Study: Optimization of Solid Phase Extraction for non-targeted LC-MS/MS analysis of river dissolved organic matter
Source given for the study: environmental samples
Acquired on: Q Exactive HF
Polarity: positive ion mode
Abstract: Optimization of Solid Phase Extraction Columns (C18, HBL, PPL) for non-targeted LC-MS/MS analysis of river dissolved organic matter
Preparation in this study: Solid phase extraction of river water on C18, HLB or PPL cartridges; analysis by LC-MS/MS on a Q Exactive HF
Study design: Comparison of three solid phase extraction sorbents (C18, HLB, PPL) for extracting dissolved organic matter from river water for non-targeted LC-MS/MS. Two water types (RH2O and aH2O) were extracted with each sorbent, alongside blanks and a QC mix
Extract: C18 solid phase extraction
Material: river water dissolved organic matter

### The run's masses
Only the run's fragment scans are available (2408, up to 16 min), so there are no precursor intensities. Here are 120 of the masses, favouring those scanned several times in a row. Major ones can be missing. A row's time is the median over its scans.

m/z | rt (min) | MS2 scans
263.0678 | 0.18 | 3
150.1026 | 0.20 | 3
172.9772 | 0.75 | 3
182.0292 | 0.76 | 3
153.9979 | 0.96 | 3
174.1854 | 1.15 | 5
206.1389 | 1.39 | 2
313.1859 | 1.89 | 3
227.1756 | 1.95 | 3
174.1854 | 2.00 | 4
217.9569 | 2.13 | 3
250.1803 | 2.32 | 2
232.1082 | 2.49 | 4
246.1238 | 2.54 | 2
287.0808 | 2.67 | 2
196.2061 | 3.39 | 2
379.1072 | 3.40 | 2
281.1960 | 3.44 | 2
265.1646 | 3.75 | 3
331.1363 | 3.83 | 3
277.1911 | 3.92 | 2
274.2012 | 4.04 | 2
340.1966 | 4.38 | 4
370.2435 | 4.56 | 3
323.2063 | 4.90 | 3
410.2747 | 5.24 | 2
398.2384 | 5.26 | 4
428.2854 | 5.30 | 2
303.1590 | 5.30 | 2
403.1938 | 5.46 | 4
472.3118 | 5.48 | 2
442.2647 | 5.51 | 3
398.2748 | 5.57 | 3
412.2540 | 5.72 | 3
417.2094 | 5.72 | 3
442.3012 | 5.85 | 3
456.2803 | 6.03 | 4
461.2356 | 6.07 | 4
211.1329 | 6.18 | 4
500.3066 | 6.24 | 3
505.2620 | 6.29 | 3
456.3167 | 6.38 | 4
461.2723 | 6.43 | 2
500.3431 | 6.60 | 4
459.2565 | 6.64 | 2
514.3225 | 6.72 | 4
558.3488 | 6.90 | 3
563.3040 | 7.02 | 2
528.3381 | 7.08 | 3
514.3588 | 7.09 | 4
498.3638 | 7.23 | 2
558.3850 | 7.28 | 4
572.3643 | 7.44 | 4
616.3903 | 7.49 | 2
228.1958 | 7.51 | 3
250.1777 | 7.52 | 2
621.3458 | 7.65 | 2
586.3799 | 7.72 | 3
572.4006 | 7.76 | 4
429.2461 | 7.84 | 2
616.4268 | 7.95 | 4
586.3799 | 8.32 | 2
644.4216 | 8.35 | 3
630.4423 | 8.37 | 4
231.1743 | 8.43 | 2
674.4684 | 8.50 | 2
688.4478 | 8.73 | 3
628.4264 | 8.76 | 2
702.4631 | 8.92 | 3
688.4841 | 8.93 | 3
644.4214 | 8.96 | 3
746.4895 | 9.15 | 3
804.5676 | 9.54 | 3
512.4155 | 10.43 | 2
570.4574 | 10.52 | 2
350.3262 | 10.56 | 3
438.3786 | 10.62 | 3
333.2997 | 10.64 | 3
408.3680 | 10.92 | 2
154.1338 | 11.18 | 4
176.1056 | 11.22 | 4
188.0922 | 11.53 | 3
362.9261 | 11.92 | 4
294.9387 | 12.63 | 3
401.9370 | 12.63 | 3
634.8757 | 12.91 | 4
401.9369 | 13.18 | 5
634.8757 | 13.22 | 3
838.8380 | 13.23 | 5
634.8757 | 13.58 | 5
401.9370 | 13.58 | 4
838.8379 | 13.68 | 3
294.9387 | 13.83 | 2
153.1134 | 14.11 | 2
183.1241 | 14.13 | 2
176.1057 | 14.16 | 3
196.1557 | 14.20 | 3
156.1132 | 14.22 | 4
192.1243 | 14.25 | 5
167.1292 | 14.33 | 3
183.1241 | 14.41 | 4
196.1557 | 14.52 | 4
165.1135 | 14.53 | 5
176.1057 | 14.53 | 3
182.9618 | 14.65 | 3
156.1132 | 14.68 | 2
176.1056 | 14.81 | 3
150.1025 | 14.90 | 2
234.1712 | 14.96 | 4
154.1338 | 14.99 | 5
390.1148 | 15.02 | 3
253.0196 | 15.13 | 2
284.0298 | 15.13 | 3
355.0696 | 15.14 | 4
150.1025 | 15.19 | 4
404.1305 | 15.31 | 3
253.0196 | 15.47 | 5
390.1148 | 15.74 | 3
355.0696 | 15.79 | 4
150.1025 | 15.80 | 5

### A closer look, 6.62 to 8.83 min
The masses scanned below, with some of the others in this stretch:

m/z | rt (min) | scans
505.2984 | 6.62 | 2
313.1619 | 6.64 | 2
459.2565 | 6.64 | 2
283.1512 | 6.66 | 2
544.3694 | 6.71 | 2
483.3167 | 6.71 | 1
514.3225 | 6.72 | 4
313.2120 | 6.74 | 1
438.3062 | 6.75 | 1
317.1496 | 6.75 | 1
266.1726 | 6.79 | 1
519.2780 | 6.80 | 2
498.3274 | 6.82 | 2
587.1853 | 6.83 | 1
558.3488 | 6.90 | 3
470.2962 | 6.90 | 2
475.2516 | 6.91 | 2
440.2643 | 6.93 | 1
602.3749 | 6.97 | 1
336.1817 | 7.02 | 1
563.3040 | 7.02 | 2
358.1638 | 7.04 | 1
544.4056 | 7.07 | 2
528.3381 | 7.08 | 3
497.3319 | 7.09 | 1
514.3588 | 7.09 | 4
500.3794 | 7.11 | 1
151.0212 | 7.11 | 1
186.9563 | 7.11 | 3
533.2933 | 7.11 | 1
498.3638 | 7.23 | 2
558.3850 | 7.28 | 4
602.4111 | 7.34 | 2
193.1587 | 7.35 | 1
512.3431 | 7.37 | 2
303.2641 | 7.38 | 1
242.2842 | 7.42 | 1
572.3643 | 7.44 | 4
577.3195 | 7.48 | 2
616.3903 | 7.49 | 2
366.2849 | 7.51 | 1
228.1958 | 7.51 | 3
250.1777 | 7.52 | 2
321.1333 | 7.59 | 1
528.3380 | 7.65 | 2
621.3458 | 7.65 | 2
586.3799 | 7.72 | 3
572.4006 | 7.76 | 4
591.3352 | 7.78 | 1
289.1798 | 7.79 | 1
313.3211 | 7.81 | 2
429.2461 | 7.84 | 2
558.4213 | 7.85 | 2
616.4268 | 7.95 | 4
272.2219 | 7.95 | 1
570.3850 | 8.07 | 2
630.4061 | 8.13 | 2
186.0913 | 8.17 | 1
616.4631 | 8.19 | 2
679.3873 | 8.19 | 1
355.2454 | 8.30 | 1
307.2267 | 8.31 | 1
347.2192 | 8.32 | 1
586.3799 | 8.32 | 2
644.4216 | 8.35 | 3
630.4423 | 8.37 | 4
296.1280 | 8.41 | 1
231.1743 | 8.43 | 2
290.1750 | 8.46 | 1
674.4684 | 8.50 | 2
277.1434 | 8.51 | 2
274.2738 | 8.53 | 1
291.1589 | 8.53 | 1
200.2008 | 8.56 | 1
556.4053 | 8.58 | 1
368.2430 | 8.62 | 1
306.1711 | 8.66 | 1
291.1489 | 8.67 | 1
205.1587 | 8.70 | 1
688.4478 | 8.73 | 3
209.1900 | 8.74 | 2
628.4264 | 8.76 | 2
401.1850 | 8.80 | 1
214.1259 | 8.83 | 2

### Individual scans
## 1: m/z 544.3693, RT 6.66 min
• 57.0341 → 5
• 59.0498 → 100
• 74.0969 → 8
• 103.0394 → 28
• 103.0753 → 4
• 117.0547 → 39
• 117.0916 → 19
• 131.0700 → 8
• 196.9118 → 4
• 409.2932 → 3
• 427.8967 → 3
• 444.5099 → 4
Ion formula probably C25H54NO11+.
Peak formulas, by exact mass:
- 57.0341: C3H5O+
- 59.0498: C3H7O+
- 103.0394: C4H7O3+
- 103.0753: C5H11O2+
- 117.0547: C5H9O3+
- 117.0916: C6H13O2+
- 131.0700: C6H11O3+

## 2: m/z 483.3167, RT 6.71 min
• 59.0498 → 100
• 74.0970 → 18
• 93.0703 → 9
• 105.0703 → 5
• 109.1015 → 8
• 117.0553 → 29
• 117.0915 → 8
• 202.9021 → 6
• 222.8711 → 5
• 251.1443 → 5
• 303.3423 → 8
Ion formula probably C23H47O10+. Another ion of the same compound would help confirm this.
Peak formulas, by exact mass:
- 59.0498: C3H7O+
- 93.0703: C7H9+
- 105.0703: C8H9+
- 109.1015: C8H13+
- 117.0553: C5H9O3+
- 117.0915: C6H13O2+
- 251.1443: C18H19O+

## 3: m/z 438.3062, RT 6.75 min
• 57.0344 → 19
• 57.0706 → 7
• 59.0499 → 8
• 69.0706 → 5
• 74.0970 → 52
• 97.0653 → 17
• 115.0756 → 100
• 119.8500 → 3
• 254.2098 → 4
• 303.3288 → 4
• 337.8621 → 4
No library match. No formula scored well. Small ions: 115.0756 C6H11O2+, 97.0653 C6H9O+.

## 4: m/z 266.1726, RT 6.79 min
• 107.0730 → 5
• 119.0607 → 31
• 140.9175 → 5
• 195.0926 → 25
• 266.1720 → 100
Ion formula C13H25NNaO3+; adduct and structure open. Another ion of the same compound would help confirm this.

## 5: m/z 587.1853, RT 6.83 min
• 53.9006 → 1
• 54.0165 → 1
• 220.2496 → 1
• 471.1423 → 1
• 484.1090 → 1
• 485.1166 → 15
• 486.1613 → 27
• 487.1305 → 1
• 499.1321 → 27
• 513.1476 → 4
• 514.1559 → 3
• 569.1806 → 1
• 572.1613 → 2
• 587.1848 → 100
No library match. Candidate ion formulas, none certain: C40H27O5+ 0.49.

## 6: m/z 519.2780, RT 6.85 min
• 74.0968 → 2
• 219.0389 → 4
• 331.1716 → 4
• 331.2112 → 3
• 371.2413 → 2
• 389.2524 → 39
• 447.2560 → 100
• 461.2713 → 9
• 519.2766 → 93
Ion formula probably C23H44NaO11+.
Peak formulas, by exact mass:
- 389.2524: C18H38NaO7+
- 447.2560: C20H40NaO9+ (C3H4O2 lost)
- 461.2713: C21H42NaO9+ (C2H2O2 lost)
- 519.2766: C23H44NaO11+ precursor

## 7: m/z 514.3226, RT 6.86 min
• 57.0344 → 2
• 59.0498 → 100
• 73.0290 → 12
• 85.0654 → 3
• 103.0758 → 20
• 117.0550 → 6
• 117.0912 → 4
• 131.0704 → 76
Likely formula C23H44O11 ([M+NH4]+, ion C23H48NO11+).
Peak formulas, by exact mass:
- 59.0498: C3H7O+
- 73.0290: C3H5O2+
- 103.0758: C5H11O2+
- 117.0550: C5H9O3+
- 117.0912: C6H13O2+
- 131.0704: C6H11O3+

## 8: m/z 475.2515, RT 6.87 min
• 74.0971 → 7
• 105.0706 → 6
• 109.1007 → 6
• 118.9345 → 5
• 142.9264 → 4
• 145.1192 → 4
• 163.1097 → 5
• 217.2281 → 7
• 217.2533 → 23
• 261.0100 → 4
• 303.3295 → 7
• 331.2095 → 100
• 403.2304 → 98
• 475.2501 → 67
Ion formula probably C21H40NaO10+.
Peak formulas, by exact mass:
- 105.0706: C8H9+
- 109.1007: C8H13+
- 163.1097: C9H16NaO+
- 331.2095: C15H32NaO6+
- 403.2304: C18H36NaO8+ (C3H4O2 lost)
- 475.2501: C21H40NaO10+ precursor

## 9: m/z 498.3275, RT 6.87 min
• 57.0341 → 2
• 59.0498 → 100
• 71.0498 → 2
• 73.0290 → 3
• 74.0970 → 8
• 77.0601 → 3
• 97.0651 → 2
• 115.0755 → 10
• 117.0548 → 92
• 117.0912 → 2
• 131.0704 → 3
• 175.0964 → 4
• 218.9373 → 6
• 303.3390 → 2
Ion formula probably C23H48NO10+.
Peak formulas, by exact mass:
- 59.0498: C3H7O+
- 115.0755: C6H11O2+
- 117.0548: C5H9O3+
- 175.0964: C8H15O4+

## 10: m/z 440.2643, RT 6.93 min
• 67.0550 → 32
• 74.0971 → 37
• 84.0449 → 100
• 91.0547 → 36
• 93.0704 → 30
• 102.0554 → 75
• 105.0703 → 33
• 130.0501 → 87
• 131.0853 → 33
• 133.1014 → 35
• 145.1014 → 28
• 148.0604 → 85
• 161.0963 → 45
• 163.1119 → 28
Likely formula C23H37NO7 ([M+H]+, ion C23H38NO7+).
Peak formulas, by exact mass:
- 67.0550: C5H7+
- 74.0971: C4H12N+
- 84.0449: C4H6NO+
- 91.0547: C7H7+
- 93.0704: C7H9+
- 102.0554: C4H8NO2+
- 105.0703: C8H9+
- 130.0501: C5H8NO3+
- 131.0853: C10H11+
- 133.1014: C10H13+
- 145.1014: C11H13+
- 148.0604: C5H10NO4+
- 161.0963: C11H13O+
- 163.1119: C11H15O+

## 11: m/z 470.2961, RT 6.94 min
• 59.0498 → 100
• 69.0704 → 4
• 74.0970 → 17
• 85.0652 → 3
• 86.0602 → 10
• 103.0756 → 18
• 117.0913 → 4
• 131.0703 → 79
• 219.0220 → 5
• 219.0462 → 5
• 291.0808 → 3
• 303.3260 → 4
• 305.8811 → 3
Likely formula C21H40O10 ([M+NH4]+, ion C21H44NO10+).
Peak formulas, by exact mass:
- 59.0498: C3H7O+
- 69.0704: C5H9+
- 103.0756: C5H11O2+
- 117.0913: C6H13O2+
- 131.0703: C6H11O3+

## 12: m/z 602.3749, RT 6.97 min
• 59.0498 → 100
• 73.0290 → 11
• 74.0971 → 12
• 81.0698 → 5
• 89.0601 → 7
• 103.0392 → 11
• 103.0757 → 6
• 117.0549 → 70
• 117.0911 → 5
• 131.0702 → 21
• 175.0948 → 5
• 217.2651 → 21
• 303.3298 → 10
Likely formula C27H52O13 ([M+NH4]+, ion C27H56NO13+). Likely class: Carboxylic acids and derivatives.
Structure candidates for C27H52O13 [M+NH4]+, most likely first:
- CC(C)(C)OC(=O)CCOCCOCCOCCOCCOCCOCCOCCOCCOCCOCC=O (0.16)
- COC(=O)CCOCCOCCOCCOCCOCCOCCOCCOCCOCCC(=O)OC(C)(C)C (0.08)
- CCOC(=O)COCCOCCOCCOCCOCCOCCOCCOCCOCCC(=O)OC(C)(C)C (in silico) (0.06)
- CCOC(=O)CCOCCOCCOCCOCCOCCOCCOCCOCCOCC(=O)OC(C)(C)C (0.06)
- not listed (0.64)
Peak formulas, by exact mass:
- 59.0498: C3H7O+
- 73.0290: C3H5O2+
- 81.0698: C6H9+
- 89.0601: C4H9O2+
- 103.0392: C4H7O3+
- 103.0757: C5H11O2+
- 117.0549: C5H9O3+
- 117.0911: C6H13O2+
- 131.0702: C6H11O3+

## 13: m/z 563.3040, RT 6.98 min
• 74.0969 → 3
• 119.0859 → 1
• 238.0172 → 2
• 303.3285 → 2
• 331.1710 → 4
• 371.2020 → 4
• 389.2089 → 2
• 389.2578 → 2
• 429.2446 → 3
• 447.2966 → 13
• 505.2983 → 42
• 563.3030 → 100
Likely formula C25H48O12 ([M+Na]+, ion C25H48NaO12+). Another ion of the same compound would help confirm this.
Peak formulas, by exact mass:
- 447.2966: C23H43O8+
- 505.2983: C23H46NaO10+ (C2H2O2 lost)
- 563.3030: C25H48NaO12+ precursor

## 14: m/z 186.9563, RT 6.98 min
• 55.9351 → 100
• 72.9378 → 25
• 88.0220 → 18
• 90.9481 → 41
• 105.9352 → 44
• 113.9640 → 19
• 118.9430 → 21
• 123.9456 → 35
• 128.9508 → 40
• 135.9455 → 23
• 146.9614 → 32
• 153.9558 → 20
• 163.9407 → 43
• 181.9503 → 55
Reads as inorganic or metal-containing ion.

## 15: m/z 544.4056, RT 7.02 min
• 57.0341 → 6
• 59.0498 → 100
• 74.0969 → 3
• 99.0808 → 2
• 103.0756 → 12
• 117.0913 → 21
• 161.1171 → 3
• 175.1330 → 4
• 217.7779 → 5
Likely formula C26H54O10 ([M+NH4]+, ion C26H58NO10+).
Structure candidates for C26H54O10 [M+NH4]+, most likely first:
- CC(O)COC(C)COC(C)COC(C)COC(C)COC(C)COC(C)COC(C)COCCO (in silico) (0.13)
- CC(CO)OCC(C)OCC(C)OCC(C)OCC(C)OCC(C)OCC(C)OCC(C)OCCO (in silico) (0.07)
- not listed (0.80)
Peak formulas, by exact mass:
- 57.0341: C3H5O+
- 59.0498: C3H7O+
- 103.0756: C5H11O2+
- 117.0913: C6H13O2+

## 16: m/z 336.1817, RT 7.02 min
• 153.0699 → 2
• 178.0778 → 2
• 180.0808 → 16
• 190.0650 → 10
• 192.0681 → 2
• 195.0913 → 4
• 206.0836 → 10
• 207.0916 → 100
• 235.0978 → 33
[M+H]+ of C19H21N5O, probably N-[[4-[2-(2H-tetrazol-5-yl)phenyl]phenyl]methyl]pentanamide, CCCCC(=O)NCc1ccc(-c2ccccc2-c2nn[nH]n2)cc1.
Structure candidates for C19H21N5O [M+H]+, most likely first:
- N-[[4-[2-(2H-tetrazol-5-yl)phenyl]phenyl]methyl]pentanamide, CCCCC(=O)NCc1ccc(-c2ccccc2-c2nn[nH]n2)cc1 (0.74)
- not listed (0.26)
Peak formulas, by exact mass:
- 180.0808: C13H10N+
- 190.0650: C14H8N+
- 207.0916: C14H11N2+
- 235.0978: C14H11N4+ (*Cc1ccc(-c2ccccc2-c2nn[nH]n2)cc1)

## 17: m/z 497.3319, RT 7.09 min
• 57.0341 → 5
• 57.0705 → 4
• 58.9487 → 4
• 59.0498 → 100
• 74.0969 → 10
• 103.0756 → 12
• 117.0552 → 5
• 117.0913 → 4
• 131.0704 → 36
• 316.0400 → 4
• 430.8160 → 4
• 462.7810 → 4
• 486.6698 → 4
Likely formula C24H48O10 ([M+H]+, ion C24H49O10+).
Structure candidates for C24H48O10 [M+H]+, most likely first:
- CC(O)COC(C)COC(C)COC(C)COC(C)COC(C)COC(C)COC(C)C(=O)O (in silico) (0.18)
- CC(O)COC(C)COC(C)COC(C)C(=O)OC(C)COC(C)COC(C)COC(C)CO (0.05)
- CC(O)COC(C)COC(C)COC(C)COC(C)COC(C)COC(C)COCCC(=O)O (0.04)
- not listed (0.73)
Peak formulas, by exact mass:
- 57.0341: C3H5O+
- 59.0498: C3H7O+
- 103.0756: C5H11O2+
- 117.0552: C5H9O3+
- 131.0704: C6H11O3+

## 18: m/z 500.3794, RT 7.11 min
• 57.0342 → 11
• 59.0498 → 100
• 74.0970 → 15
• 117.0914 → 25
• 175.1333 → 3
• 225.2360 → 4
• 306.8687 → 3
[M+NH4]+ of C24H50O9; best candidate, uncertain: PPG (8), CC(O)COC(C)COC(C)COC(C)COC(C)COC(C)COC(C)COC(C)CO.
Structure candidates for C24H50O9 [M+NH4]+, most likely first:
- PPG (8), CC(O)COC(C)COC(C)COC(C)COC(C)COC(C)COC(C)COC(C)CO (0.63)
- CC(O)COC(C)COC(C)COC(C)COCC(C)OCC(C)OCC(C)OCC(C)O (0.08)
- not listed (0.29)
Peak formulas, by exact mass:
- 57.0342: C3H5O+
- 59.0498: C3H7O+
- 117.0914: C6H13O2+

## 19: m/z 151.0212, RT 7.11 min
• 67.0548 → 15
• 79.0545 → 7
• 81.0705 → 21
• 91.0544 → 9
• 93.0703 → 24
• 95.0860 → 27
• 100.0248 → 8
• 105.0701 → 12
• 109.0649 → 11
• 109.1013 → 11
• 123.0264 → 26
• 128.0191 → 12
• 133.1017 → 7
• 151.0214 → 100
Ion formula probably C8H7OS+.

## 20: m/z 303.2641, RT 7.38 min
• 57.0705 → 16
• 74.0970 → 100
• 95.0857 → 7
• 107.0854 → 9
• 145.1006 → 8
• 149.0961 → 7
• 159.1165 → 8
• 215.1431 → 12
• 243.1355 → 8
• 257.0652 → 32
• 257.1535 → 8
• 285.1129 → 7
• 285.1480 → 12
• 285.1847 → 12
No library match. No formula scored well. Small ions: 95.0857 C7H11+.

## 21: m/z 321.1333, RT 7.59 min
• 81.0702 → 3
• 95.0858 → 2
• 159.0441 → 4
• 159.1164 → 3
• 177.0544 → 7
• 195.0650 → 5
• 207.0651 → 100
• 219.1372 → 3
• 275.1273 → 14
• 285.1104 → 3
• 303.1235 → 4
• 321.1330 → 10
Putatively mycophenolic acid (C17H20O6, [M+H]+): COc1c(C)c2c(c(O)c1CC=C(C)CCC(=O)O)C(=O)OC2.
Peak formulas, by exact mass:
- 81.0702: C6H9+
- 159.0441: C10H7O2+
- 177.0544: C10H9O3+
- 195.0650: C10H11O4+ (*c1c(O)c2c(c(C)c1OC)COC2=O)
- 207.0651: C11H11O4+ (*Cc1c(O)c2c(c(C)c1OC)COC2=O)
- 275.1273: C16H19O4+ (CH2O2 lost)
- 303.1235: C17H19O5+ (H2O lost)
- 321.1330: C17H21O6+ precursor

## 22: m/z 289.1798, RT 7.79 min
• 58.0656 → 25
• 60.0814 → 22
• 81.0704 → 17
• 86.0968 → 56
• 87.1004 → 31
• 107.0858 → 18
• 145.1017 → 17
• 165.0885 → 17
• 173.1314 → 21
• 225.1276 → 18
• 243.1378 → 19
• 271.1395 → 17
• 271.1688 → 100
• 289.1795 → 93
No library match. No formula scored well. Losses from the precursor: H2O to 271.1688, C2H6O to 243.1378. Small ions: 145.1017 C11H13+, 107.0858 C8H11+, 86.0968 C5H12N+, 81.0704 C6H9+, 58.0656 C3H8N+. Commonly read as 86.0968 (leucine or isoleucine immonium), though other structures fit.

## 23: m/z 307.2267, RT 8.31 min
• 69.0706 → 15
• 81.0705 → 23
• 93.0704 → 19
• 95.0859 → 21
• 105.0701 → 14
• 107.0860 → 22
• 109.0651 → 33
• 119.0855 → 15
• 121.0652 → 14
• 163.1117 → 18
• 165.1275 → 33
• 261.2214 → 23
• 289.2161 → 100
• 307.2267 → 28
Ion formula C19H31O3+; adduct and structure open.
Structure candidates for C19H30O3 [M+H]+, most likely first:
- 9-(3-methyl-5-pentylfuran-2-yl)non-8-enoic acid, CCCCCc1cc(C)c(C=CCCCCCCC(=O)O)o1 (0.17)
- not listed (0.83)
Peak formulas, by exact mass:
- 69.0706: C5H9+
- 81.0705: C6H9+
- 93.0704: C7H9+
- 95.0859: C7H11+
- 105.0701: C8H9+
- 107.0860: C8H11+
- 109.0651: C7H9O+
- 119.0855: C9H11+
- 121.0652: C8H9O+
- 163.1117: C11H15O+
- 165.1275: C11H17O+
- 261.2214: C18H29O+ (CH2O2 lost)
- 289.2161: C19H29O2+ (H2O lost)
- 307.2267: C19H31O3+ precursor

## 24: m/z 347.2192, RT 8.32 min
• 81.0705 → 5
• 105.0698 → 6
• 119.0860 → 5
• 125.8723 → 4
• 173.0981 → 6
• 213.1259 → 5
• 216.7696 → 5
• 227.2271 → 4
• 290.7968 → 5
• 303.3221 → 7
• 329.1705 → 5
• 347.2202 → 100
Ion formula probably C19H32NaO4+. The call may need more than this one scan.

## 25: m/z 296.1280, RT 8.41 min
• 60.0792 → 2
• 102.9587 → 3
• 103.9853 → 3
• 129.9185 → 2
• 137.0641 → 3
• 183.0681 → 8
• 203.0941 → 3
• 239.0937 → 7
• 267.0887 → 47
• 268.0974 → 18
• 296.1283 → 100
Likely formula C18H17NO3 ([M+H]+, ion C18H18NO3+).
Peak formulas, by exact mass:
- 183.0681: C12H9NO+•
- 239.0937: C15H13NO2+•
- 267.0887: C16H13NO3+•
- 268.0974: C16H14NO3+ (C2H4 lost)
- 296.1283: C18H18NO3+ precursor

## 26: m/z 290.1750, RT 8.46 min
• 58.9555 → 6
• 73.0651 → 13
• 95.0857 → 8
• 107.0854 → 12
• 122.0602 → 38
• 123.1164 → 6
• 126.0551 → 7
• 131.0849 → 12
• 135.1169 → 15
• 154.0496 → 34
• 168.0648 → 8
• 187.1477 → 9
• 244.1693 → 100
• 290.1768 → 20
Ion formula C17H24NO3+; adduct and structure open.
Peak formulas, by exact mass:
- 73.0651: C4H9O+
- 95.0857: C7H11+
- 107.0854: C8H11+
- 122.0602: C7H8NO+
- 123.1164: C9H15+
- 126.0551: C6H8NO2+
- 131.0849: C10H11+
- 135.1169: C10H15+
- 154.0496: C7H8NO3+
- 168.0648: C8H10NO3+
- 187.1477: C14H19+
- 244.1693: C16H22NO+ (CH2O2 lost)
- 290.1768: C17H24NO3+ precursor

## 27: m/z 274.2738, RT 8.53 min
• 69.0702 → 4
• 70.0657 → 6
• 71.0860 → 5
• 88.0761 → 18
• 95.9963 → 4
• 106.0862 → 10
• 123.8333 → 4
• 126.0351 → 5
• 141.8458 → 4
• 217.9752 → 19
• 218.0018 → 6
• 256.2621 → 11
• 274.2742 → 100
Ion formula C16H36NO2+; adduct and structure open.

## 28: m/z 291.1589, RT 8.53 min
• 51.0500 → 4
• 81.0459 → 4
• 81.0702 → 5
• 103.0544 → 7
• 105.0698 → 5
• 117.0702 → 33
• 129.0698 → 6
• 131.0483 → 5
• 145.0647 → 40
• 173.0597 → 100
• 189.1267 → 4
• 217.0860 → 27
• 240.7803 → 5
Likely formula C17H22O4 ([M+H]+, ion C17H23O4+).
Peak formulas, by exact mass:
- 81.0702: C6H9+
- 103.0544: C8H7+
- 105.0698: C8H9+
- 117.0702: C9H9+
- 129.0698: C10H9+
- 131.0483: C9H7O+
- 145.0647: C10H9O+
- 173.0597: C11H9O2+
- 189.1267: C13H17O+
- 217.0860: C13H13O3+ (C4H10O lost)

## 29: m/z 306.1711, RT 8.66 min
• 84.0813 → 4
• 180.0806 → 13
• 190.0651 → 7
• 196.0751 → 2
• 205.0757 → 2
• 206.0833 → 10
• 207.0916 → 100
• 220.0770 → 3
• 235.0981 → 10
Ion formula probably C18H20N5+.
Peak formulas, by exact mass:
- 180.0806: C13H10N+
- 190.0651: C14H8N+
- 206.0833: C14H10N2+•
- 207.0916: C14H11N2+ (C4H9N3 lost)
- 235.0981: C14H11N4+ (C4H9N lost)

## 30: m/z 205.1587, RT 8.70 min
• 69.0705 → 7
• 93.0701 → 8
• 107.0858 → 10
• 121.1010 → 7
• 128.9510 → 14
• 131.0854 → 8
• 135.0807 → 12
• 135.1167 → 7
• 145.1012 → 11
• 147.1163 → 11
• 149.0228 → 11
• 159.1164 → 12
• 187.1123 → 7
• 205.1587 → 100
Ion formula C14H21O+; adduct and structure open.
Structure candidates for C14H20O [M+H]+, most likely first:
- 1-(2,6,6-trimethylcyclohex-2-en-1-yl)penta-1,4-dien-3-one, C=CC(=O)C=CC1C(C)=CCCC1(C)C (0.09)
- C=C1C2CCC(=O)C23CCC(C3)C1(C)C (0.03)
- not listed (0.88)
Peak formulas, by exact mass:
- 69.0705: C5H9+
- 93.0701: C7H9+
- 107.0858: C8H11+ (C6H10O lost)
- 121.1010: C9H13+ (C5H8O lost)
- 131.0854: C10H11+ (C4H10O lost)
- 135.0807: C9H11O+ (C5H10 lost)
- 135.1167: C10H15+ (C4H6O lost)
- 145.1012: C11H13+ (C3H8O lost)
- 147.1163: C11H15+ (C3H6O lost)
- 159.1164: C12H15+ (C2H6O lost)
- 205.1587: C14H21O+ precursor

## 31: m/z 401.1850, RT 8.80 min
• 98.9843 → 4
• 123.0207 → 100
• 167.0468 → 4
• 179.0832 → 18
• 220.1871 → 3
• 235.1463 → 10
Reads as calcium adduct ion (CaC18H33O7+).

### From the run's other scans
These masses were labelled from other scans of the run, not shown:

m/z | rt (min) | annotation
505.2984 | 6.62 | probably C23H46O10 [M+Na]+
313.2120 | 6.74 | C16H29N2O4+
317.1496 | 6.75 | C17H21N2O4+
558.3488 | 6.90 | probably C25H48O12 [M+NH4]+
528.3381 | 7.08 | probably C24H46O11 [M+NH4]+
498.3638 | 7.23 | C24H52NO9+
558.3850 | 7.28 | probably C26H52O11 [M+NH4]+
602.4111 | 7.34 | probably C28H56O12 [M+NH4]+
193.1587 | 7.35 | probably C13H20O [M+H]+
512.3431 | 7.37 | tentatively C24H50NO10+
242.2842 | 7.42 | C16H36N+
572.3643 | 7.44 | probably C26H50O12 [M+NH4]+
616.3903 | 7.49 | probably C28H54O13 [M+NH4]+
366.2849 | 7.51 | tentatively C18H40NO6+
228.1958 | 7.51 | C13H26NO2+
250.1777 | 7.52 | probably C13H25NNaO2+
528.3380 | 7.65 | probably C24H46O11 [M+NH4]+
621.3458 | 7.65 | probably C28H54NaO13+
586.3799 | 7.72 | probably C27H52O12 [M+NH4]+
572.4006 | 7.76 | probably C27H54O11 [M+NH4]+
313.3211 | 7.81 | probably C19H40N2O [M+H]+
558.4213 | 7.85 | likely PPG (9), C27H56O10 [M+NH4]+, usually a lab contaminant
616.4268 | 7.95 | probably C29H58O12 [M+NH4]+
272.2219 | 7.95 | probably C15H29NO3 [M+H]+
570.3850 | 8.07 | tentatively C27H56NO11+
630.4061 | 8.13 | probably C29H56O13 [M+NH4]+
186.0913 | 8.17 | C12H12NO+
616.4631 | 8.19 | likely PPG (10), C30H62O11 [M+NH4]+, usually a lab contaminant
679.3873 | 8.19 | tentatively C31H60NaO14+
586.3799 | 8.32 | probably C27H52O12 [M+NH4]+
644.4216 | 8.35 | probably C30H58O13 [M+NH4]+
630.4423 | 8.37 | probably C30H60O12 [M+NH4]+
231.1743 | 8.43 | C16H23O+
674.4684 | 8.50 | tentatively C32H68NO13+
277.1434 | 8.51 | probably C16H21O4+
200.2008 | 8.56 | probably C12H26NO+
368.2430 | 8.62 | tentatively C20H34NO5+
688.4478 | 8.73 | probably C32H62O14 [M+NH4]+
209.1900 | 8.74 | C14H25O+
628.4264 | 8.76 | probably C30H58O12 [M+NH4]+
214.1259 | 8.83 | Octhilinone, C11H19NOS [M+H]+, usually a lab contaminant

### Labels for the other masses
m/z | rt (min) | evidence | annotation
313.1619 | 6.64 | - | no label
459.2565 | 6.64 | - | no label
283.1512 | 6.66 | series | likely a PEG-type polymer or detergent, in a series with steps of C2H4O
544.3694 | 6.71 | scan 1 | tentatively C25H54NO11+, in a PEG-type series, so probably a contaminant
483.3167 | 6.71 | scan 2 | tentatively C23H47O10+
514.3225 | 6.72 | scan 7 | probably C23H44O11 [M+NH4]+
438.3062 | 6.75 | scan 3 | no label
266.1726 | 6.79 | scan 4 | probably C13H25NNaO3+
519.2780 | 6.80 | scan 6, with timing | probably [M+Na]+ of the molecule that gives 514.3225 (C23H44O11)
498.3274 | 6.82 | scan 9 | tentatively C23H48NO10+
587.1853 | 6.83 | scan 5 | no label
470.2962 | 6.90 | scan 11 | probably C21H40O10 [M+NH4]+
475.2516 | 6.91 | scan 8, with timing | probably [M+Na]+ of the molecule that gives 470.2962 (C21H40O10)
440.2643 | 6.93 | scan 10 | probably C23H37NO7 [M+H]+
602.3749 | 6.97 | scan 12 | probably C27H52O13 [M+NH4]+
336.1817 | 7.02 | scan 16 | likely N-[[4-[2-(2H-tetrazol-5-yl)phenyl]phenyl]methyl]pentanamide, C19H21N5O [M+H]+
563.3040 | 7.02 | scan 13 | probably C25H48O12 [M+Na]+
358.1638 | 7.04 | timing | probably [M+Na]+ of the molecule that gives 336.1817 (C19H21N5O)
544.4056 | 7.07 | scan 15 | probably C26H54O10 [M+NH4]+
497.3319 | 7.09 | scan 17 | probably C24H48O10 [M+H]+
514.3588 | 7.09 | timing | probably [M+NH4]+ of the molecule that gives 497.3319 (C24H48O10)
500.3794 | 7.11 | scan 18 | tentatively PPG (8), C24H50O9 [M+NH4]+, usually a lab contaminant
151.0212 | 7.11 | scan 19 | tentatively C8H7OS+
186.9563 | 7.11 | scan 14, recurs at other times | probably an inorganic or metal-containing ion (perhaps background, or a peak's tail)
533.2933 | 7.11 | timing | probably [M+Na]+ of the molecule that gives 528.3381 (C24H46O11)
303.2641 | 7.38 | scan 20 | no label
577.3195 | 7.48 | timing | probably [M+Na]+ of the molecule that gives 572.3643 (C26H50O12)
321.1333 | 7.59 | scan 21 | putatively mycophenolic acid, C17H20O6 [M+H]+
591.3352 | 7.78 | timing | probably [M+Na]+ of the molecule that gives 586.3799 (C27H52O12)
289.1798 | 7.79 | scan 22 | no label
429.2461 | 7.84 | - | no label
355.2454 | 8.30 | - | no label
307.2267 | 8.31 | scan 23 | C19H31O3+
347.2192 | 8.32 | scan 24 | tentatively C19H32NaO4+
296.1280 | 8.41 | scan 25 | probably C18H17NO3 [M+H]+
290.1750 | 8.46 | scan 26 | C17H24NO3+
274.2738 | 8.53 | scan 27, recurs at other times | probably C16H36NO2+ (perhaps background, or a peak's tail)
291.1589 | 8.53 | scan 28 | probably C17H22O4 [M+H]+
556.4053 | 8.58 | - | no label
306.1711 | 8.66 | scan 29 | tentatively C18H20N5+
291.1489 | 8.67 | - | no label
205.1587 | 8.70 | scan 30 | C14H21O+
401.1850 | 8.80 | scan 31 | probably a calcium adduct ion

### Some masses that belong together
- At 6.72 min, 2 masses probably come from one molecule, C23H44O11: 514.3225 [M+NH4]+ and 519.2780 [M+Na]+.
- At 6.90 min, 2 masses probably come from one molecule, C21H40O10: 470.2962 [M+NH4]+ and 475.2516 [M+Na]+.
- At 7.02 min, 2 masses probably come from one molecule, likely N-[[4-[2-(2H-tetrazol-5-yl)phenyl]phenyl]methyl]pentanamide (C19H21N5O): 336.1817 [M+H]+ and 358.1638 [M+Na]+.
- At 7.08 min, 2 masses probably come from one molecule, C24H46O11: 528.3381 [M+NH4]+ and 533.2933 [M+Na]+.
- At 7.09 min, 2 masses probably come from one molecule, C24H48O10: 497.3319 [M+H]+ and 514.3588 [M+NH4]+.
- At 7.44 min, 2 masses probably come from one molecule, C26H50O12: 572.3643 [M+NH4]+ and 577.3195 [M+Na]+.
- At 7.72 min, 2 masses probably come from one molecule, C27H52O12: 586.3799 [M+NH4]+ and 591.3352 [M+Na]+.